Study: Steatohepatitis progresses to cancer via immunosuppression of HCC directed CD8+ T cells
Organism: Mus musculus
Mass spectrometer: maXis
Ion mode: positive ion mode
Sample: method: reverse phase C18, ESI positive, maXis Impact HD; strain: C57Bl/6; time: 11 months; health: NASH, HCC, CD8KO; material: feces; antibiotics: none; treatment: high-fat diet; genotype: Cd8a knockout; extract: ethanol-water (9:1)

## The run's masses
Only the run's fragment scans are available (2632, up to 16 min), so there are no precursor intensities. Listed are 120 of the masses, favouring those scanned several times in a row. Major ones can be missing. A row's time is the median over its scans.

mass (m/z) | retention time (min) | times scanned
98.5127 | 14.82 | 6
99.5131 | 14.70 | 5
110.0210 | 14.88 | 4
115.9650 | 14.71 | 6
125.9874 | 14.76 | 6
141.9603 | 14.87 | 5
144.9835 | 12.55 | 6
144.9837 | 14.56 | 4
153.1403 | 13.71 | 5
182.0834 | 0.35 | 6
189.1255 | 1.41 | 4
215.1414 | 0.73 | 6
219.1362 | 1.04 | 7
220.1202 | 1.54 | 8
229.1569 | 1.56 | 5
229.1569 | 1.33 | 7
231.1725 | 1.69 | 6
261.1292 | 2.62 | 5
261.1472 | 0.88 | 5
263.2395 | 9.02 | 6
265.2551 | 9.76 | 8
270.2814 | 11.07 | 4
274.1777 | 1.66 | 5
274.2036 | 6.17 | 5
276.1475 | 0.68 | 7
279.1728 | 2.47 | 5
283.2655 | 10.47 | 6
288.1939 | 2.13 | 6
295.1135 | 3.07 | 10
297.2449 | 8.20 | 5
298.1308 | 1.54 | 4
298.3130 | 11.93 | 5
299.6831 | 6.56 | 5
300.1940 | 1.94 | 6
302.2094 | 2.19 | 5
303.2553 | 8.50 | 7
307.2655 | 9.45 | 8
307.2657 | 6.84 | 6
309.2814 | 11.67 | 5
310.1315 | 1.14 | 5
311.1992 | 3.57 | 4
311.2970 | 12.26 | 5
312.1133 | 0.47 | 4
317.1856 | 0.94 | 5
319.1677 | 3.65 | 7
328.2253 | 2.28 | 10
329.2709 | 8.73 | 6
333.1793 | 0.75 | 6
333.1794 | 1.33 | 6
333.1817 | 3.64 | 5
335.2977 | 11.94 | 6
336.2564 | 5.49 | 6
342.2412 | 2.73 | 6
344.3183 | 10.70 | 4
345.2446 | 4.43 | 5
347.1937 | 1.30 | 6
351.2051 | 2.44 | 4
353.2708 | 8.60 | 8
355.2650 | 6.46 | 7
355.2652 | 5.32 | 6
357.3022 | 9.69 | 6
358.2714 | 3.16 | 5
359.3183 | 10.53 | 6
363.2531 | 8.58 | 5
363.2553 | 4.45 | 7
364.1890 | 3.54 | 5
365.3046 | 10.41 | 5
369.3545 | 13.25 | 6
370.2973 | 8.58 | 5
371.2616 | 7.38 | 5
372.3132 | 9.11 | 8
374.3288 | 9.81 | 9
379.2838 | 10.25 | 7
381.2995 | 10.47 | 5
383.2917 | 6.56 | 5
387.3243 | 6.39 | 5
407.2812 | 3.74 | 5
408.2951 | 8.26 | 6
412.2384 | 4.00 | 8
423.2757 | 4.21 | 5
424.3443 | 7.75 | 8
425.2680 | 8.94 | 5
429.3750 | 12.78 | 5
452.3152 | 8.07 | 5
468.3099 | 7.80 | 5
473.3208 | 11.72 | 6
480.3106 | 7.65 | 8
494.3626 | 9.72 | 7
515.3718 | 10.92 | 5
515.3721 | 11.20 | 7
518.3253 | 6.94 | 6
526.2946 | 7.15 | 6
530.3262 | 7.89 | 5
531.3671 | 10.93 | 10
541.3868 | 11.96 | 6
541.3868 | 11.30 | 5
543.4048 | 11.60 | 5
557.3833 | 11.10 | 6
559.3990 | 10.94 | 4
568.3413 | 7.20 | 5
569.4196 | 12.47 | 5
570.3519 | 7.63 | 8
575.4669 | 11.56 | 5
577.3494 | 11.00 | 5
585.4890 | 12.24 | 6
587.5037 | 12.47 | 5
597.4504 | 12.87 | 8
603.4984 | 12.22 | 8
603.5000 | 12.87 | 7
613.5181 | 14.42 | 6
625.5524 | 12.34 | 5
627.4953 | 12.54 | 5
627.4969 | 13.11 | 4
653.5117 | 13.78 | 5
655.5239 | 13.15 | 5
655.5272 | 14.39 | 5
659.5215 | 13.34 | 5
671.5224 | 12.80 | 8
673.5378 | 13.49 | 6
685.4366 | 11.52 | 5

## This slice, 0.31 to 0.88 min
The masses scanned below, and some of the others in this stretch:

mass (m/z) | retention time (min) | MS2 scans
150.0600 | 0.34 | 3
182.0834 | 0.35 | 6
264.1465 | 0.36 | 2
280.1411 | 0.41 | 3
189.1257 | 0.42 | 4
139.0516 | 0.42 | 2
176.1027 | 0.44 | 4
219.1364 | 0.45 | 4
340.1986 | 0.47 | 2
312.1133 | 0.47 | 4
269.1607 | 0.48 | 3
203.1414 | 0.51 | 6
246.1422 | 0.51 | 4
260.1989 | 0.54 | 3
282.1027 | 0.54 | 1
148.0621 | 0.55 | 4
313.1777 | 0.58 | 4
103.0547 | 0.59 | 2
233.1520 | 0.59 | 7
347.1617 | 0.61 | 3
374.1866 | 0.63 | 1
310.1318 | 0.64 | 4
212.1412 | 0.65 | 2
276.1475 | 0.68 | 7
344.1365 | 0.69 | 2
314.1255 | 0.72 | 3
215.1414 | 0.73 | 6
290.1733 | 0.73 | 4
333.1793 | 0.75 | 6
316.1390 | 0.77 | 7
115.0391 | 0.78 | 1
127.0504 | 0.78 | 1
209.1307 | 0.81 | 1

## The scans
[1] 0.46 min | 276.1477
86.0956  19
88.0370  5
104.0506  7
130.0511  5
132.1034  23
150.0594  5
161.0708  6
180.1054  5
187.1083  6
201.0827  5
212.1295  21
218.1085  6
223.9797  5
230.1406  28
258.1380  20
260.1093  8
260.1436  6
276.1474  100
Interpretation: Tentative composition C12H22NO6+. A better scan would help confirm this.

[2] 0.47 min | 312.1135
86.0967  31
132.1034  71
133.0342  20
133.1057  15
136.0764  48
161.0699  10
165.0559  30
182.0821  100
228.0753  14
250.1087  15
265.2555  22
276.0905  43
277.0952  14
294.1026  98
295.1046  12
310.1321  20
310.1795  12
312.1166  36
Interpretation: Likely formula C11H21NO7S ([M+H]+, ion C11H22NO7S+).
Peak formulas, by exact mass: 86.0967 C5H12N+ | 132.1034 C6H14NO2+ | 136.0764 C8H10NO+ | 165.0559 C9H9O3+ | 182.0821 C9H12NO3+ | 276.0905 C11H18NO5S+ | 294.1026 C11H20NO6S+ | 312.1166 C11H22NO7S+ (precursor)

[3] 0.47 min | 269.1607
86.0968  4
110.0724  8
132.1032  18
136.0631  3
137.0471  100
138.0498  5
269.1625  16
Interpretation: Tentative composition C12H21N4O3+. A better scan would help confirm this.
Chance of each structure for C12H20N4O3 [M+H]+: Histidinyl-Leucine, CC(C)CC(NC(=O)C(N)Cc1c[nH]cn1)C(=O)O (0.14) | Histidinyl-Isoleucine, CCC(C)C(NC(=O)C(N)Cc1c[nH]cn1)C(=O)O (0.08) | CC(C)CC(NC(=O)C(N)Cn1cccn1)C(=O)O (in silico) (0.03) | something else (0.75)
Peak formulas, by exact mass: 110.0724 C5H8N3+ | 132.1032 C6H14NO2+ | 137.0471 C5H5N4O+ | 269.1625 C12H21N4O3+ (precursor)

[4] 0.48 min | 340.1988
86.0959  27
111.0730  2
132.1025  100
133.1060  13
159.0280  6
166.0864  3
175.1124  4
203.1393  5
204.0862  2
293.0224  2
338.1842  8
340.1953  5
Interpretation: By mass alone: 86.0959 C5H12N+. No confident formula. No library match.

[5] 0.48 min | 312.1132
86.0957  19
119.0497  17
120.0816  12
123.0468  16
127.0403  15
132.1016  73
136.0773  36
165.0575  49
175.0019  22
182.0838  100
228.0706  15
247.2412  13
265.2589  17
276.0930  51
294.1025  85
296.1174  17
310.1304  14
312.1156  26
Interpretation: Likely formula C11H21NO7S ([M+H]+, ion C11H22NO7S+).
Peak formulas, by exact mass: 86.0957 C5H12N+ | 119.0497 C8H7O+ | 120.0816 C8H10N+ | 123.0468 C4H11O2S+ | 127.0403 C6H7O3+ | 132.1016 C6H14NO2+ | 136.0773 C8H10NO+ | 182.0838 C9H12NO3+ | 228.0706 C10H14NO3S+ | 276.0930 C11H18NO5S+ | 294.1025 C11H20NO6S+ | 312.1156 C11H22NO7S+ (precursor)

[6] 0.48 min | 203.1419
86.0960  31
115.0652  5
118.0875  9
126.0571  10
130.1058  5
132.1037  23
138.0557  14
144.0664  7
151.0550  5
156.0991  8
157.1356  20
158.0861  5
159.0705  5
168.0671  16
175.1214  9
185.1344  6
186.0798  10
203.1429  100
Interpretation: Losses from the precursor: CH2O2 to 157.1356. By mass alone: 157.1356 C8H17N2O+, 144.0664 C6H10NO3+, 132.1037 C6H14NO2+, 118.0875 C5H12NO2+. Ranked ion formulas (unconfirmed): C9H19N2O3+ 0.50. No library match.

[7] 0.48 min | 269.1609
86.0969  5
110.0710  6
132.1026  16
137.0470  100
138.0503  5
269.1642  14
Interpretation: Tentative composition C12H21N4O3+. A better scan would help confirm this.
Chance of each structure for C12H20N4O3 [M+H]+: Histidinyl-Leucine, CC(C)CC(NC(=O)C(N)Cc1c[nH]cn1)C(=O)O (0.14) | Histidinyl-Isoleucine, CCC(C)C(NC(=O)C(N)Cc1c[nH]cn1)C(=O)O (0.08) | CC(C)CC(NC(=O)C(N)Cn1cccn1)C(=O)O (in silico) (0.03) | something else (0.75)
Peak formulas, by exact mass: 86.0969 C5H12N+ | 110.0710 C5H8N3+ | 132.1026 C6H14NO2+ | 137.0470 C5H5N4O+ | 269.1642 C12H21N4O3+ (precursor)

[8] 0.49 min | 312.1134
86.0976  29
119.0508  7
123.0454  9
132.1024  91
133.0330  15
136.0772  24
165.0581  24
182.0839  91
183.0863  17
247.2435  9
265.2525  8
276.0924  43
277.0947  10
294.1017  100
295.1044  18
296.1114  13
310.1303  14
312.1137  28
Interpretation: Likely formula C11H21NO7S ([M+H]+, ion C11H22NO7S+).
Peak formulas, by exact mass: 86.0976 C5H12N+ | 119.0508 C8H7O+ | 123.0454 C7H7O2+ | 132.1024 C6H14NO2+ | 133.0330 C5H9O2S+ | 136.0772 C8H10NO+ | 165.0581 C6H13O3S+ | 182.0839 C9H12NO3+ | 276.0924 C11H18NO5S+ | 294.1017 C11H20NO6S+ | 312.1137 C11H22NO7S+ (precursor)

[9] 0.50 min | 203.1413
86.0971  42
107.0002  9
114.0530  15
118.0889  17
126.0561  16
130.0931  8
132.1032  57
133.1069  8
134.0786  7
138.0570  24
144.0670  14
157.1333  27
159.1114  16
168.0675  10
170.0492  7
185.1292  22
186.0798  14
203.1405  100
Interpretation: Likely formula C9H18N2O3 ([M+H]+, ion C9H19N2O3+).
Peak formulas, by exact mass: 86.0971 C5H12N+ | 126.0561 C6H8NO2+ | 132.1032 C6H14NO2+ | 144.0670 C6H10NO3+ | 157.1333 C8H17N2O+ | 185.1292 C9H17N2O2+ | 203.1405 C9H19N2O3+ (precursor)

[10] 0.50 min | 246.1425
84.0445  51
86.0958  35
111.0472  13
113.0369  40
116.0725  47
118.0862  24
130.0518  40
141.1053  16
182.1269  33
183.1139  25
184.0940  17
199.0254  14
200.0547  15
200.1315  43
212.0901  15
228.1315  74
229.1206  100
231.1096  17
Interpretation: Losses from the precursor: H2O to 228.1315, CH2O2 + H2O to 182.1269. By mass alone: 118.0862 C5H12NO2+, 86.0958 C5H12N+. No confident formula. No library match.

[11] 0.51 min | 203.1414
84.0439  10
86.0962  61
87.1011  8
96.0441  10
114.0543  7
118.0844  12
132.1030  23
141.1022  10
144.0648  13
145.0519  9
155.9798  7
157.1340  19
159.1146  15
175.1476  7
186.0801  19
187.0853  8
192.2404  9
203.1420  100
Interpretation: Likely formula C9H18N2O3 ([M+H]+, ion C9H19N2O3+).
Chance of each structure for C9H18N2O3 [M+H]+: Ala-Ile, CCC(C)C(NC(=O)C(C)N)C(=O)O (0.05) | H-Beta-Ala-Leu-OH, CC(C)CC(NC(=O)CCN)C(=O)O (0.04) | Ala-Leu, CC(C)CC(NC(=O)C(C)N)C(=O)O (0.04) | something else (0.87)
Peak formulas, by exact mass: 84.0439 C4H6NO+ | 86.0962 C5H12N+ | 96.0441 C5H6NO+ | 114.0543 C5H8NO2+ | 132.1030 C6H14NO2+ | 141.1022 C7H13N2O+ | 157.1340 C8H17N2O+ | 159.1146 C7H15N2O2+ | 203.1420 C9H19N2O3+ (precursor)

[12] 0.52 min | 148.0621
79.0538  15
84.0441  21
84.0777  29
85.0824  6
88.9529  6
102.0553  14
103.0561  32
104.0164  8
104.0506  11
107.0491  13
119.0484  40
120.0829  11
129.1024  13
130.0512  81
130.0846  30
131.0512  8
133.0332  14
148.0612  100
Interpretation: Likely glutamic acid, NC(CCC(=O)O)C(=O)O (C5H9NO4, [M+H]+).

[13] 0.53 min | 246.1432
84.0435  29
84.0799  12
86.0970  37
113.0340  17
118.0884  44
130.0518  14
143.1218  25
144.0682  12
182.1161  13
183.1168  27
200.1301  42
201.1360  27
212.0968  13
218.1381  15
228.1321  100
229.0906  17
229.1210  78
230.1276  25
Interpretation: Losses from the precursor: H2O to 228.1321. By mass alone: 118.0884 C5H12NO2+, 113.0340 C4H5N2O2+, 86.0970 C5H12N+, 84.0799 C5H10N+. No confident formula. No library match.

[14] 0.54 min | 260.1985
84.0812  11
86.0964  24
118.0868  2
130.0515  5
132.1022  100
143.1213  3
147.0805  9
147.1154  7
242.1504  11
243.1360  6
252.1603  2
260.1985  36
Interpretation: Likely formula C12H25N3O3 ([M+H]+, ion C12H26N3O3+).
Peak formulas, by exact mass: 84.0812 C5H10N+ | 86.0964 C5H12N+ | 130.0515 C5H8NO3+ | 132.1022 C6H14NO2+ | 260.1985 C12H26N3O3+ (precursor)

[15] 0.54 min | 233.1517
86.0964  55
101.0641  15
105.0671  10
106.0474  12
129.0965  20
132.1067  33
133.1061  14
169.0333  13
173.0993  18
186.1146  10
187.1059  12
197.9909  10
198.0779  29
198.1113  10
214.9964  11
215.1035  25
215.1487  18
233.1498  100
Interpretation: Ion formula C10H21N2O4+; adduct and structure open. A better scan would help confirm this.

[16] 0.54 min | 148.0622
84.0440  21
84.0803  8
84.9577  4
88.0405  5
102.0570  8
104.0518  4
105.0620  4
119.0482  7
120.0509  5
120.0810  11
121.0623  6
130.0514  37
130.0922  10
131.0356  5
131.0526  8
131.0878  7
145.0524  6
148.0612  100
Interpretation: Ion formula C5H10NO4+; adduct and structure open. A better scan would help confirm this.

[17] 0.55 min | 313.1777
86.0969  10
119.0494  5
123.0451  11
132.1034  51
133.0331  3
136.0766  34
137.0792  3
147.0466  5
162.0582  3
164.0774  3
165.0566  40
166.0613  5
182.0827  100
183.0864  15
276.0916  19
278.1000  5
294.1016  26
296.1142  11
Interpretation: By mass alone: 86.0969 C5H12N+. Ranked ion formulas (unconfirmed): C15H25N2O5+ 0.28. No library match.

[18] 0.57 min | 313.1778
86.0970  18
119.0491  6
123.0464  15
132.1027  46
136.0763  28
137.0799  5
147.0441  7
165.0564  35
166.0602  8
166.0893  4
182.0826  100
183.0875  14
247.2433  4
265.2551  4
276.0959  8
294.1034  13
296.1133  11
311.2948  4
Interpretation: By mass alone: 86.0970 C5H12N+. Ranked ion formulas (unconfirmed): C15H25N2O5+ 0.30. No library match.

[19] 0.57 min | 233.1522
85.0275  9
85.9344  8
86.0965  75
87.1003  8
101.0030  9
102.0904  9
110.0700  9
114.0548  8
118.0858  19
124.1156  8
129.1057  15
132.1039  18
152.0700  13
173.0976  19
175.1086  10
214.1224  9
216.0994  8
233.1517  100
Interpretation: Tentative composition C10H21N2O4+. A better scan would help confirm this.

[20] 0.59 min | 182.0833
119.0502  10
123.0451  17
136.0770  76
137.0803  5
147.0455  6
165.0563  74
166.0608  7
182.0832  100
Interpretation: Likely Tyrosine, NC(Cc1ccc(O)cc1)C(=O)O (C9H11NO3, [M+H]+).
Chance of each structure for C9H11NO3 [M+H]+: Tyrosine, NC(Cc1ccc(O)cc1)C(=O)O (0.89) | something else (0.11)
Peak formulas, by exact mass: 119.0502 C8H7O+ | 123.0451 C7H7O2+ | 136.0770 C8H10NO+ tyrosine immonium | 147.0455 C9H7O2+ | 165.0563 C9H9O3+ | 182.0832 C9H12NO3+ (precursor)

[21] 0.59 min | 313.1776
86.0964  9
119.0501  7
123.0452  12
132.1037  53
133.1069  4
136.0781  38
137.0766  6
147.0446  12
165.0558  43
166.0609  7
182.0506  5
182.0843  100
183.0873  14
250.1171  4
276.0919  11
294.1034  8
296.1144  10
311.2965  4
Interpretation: By mass alone: 132.1037 C6H14NO2+, 86.0964 C5H12N+. Ranked ion formulas (unconfirmed): C15H25N2O5+ 0.26. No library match.

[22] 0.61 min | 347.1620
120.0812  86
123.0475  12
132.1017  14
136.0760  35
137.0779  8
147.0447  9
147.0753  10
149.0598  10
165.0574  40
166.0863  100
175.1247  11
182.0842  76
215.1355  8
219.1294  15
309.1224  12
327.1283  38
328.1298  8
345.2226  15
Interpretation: Likely formula C18H22N2O5 ([M+H]+, ion C18H23N2O5+). A better scan would help confirm this.
Peak formulas, by exact mass: 120.0812 C8H10N+ | 132.1017 C6H14NO2+ | 136.0760 C8H10NO+ | 147.0447 C9H7O2+ | 149.0598 C9H9O2+ | 166.0863 C9H12NO2+ | 175.1247 C11H15N2+

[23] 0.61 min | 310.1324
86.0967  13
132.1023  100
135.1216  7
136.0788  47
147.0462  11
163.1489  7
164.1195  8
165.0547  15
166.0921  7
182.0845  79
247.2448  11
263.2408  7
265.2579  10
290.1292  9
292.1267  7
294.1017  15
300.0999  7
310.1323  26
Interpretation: By mass alone: 86.0967 C5H12N+. Ranked ion formulas (unconfirmed): C12H24NO6S+ 0.30. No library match.

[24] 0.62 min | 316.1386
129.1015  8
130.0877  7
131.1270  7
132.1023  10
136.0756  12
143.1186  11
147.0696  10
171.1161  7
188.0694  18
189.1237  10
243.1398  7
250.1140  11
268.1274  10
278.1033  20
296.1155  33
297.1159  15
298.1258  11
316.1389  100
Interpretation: Tentative composition C12H23NNaO7+. This ion alone may not settle the call.

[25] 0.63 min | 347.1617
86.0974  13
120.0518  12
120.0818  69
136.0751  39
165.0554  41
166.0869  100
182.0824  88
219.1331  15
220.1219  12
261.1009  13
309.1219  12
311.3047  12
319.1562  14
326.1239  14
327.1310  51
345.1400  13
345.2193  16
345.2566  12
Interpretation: Likely formula C18H22N2O5 ([M+H]+, ion C18H23N2O5+).
Peak formulas, by exact mass: 86.0974 C5H12N+ | 120.0818 C8H10N+ | 165.0554 C9H9O3+ | 166.0869 C9H12NO2+ | 182.0824 C9H12NO3+

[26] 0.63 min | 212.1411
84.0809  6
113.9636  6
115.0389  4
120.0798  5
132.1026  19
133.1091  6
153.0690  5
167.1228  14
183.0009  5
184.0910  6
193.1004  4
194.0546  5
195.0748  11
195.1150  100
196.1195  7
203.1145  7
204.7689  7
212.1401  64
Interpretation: Ion formula C10H18N3O2+; adduct and structure open. A better scan would help confirm this.
Chance of each structure for C10H17N3O2 [M+H]+: NCCCC1NC(=O)C2CCCN2C1=O (0.25) | something else (0.75)
Peak formulas, by exact mass: 84.0809 C5H10N+ | 132.1026 C6H14NO2+ | 195.1150 C10H15N2O2+ | 212.1401 C10H18N3O2+ (precursor)

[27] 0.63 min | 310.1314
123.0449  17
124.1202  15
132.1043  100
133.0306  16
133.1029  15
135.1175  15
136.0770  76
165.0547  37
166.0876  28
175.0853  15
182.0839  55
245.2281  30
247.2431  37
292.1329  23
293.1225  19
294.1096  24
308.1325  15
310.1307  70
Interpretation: Tentative composition C15H20NO6+.

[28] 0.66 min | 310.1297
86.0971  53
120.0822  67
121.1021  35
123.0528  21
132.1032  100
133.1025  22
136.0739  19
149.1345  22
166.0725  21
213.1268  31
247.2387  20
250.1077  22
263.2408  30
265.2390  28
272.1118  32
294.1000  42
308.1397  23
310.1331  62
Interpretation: Tentative composition C15H20NO6+.
Peak formulas, by exact mass: 86.0971 C5H12N+ | 120.0822 C8H10N+ | 121.1021 C9H13+ | 132.1032 C6H14NO2+ | 133.1025 C10H13+ | 149.1345 C11H17+ | 166.0725 C5H12NO5+ | 250.1077 C13H16NO4+ | 294.1000 C14H16NO6+ | 310.1331 C15H20NO6+ (precursor)

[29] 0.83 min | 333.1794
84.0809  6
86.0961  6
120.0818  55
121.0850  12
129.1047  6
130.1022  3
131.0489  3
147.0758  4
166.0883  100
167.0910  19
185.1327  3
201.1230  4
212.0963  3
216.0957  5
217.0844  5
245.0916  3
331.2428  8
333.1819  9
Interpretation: Likely formula C16H26N2O4 ([M+Na]+, ion C16H26N2NaO4+). A better scan would help confirm this.
Peak formulas, by exact mass: 84.0809 C5H10N+ | 86.0961 C5H12N+ | 120.0818 C8H10N+ | 166.0883 C9H12NO2+ | 217.0844 C11H14NaO3+ | 333.1819 C16H26N2NaO4+ (precursor)

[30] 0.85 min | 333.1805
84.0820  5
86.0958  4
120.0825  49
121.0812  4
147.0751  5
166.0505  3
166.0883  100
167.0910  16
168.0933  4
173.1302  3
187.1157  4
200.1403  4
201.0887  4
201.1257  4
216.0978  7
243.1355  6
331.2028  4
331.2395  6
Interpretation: Likely formula C16H26N2O4 ([M+Na]+, ion C16H26N2NaO4+). A better scan would help confirm this.
Peak formulas, by exact mass: 84.0820 C5H10N+ | 86.0958 C5H12N+ | 120.0825 C8H10N+ | 166.0883 C9H12NO2+

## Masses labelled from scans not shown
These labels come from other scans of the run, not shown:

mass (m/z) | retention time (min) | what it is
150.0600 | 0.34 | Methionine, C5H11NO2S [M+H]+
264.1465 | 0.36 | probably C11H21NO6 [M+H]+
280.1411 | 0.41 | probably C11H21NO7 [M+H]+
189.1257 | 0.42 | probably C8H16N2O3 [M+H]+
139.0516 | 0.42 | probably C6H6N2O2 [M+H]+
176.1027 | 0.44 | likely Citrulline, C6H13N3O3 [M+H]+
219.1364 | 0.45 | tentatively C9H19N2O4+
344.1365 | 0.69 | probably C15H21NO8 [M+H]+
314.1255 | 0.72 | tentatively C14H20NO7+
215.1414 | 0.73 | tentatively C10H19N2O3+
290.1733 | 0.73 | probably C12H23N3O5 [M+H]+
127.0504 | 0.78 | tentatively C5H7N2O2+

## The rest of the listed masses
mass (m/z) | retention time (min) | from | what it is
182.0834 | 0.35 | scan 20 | likely Tyrosine, C9H11NO3 [M+H]+
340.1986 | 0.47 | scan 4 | unknown
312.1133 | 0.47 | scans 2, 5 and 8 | probably C11H21NO7S [M+H]+
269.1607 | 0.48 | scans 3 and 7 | tentatively C12H21N4O3+
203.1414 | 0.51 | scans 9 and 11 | probably C9H18N2O3 [M+H]+
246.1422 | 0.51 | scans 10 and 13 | unknown
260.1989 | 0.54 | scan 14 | probably C12H25N3O3 [M+H]+
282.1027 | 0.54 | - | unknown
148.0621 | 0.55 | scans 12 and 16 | likely glutamic acid, C5H9NO4 [M+H]+
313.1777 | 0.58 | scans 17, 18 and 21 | unknown
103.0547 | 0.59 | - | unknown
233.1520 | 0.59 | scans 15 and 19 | probably C10H21N2O4+
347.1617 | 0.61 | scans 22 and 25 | probably C18H22N2O5 [M+H]+
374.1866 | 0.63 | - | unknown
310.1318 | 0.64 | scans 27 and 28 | tentatively C15H20NO6+
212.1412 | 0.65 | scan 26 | probably C10H18N3O2+
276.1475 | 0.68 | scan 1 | tentatively C12H22NO6+
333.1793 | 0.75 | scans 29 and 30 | probably C16H26N2O4 [M+Na]+
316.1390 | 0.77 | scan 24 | tentatively C12H23NNaO7+
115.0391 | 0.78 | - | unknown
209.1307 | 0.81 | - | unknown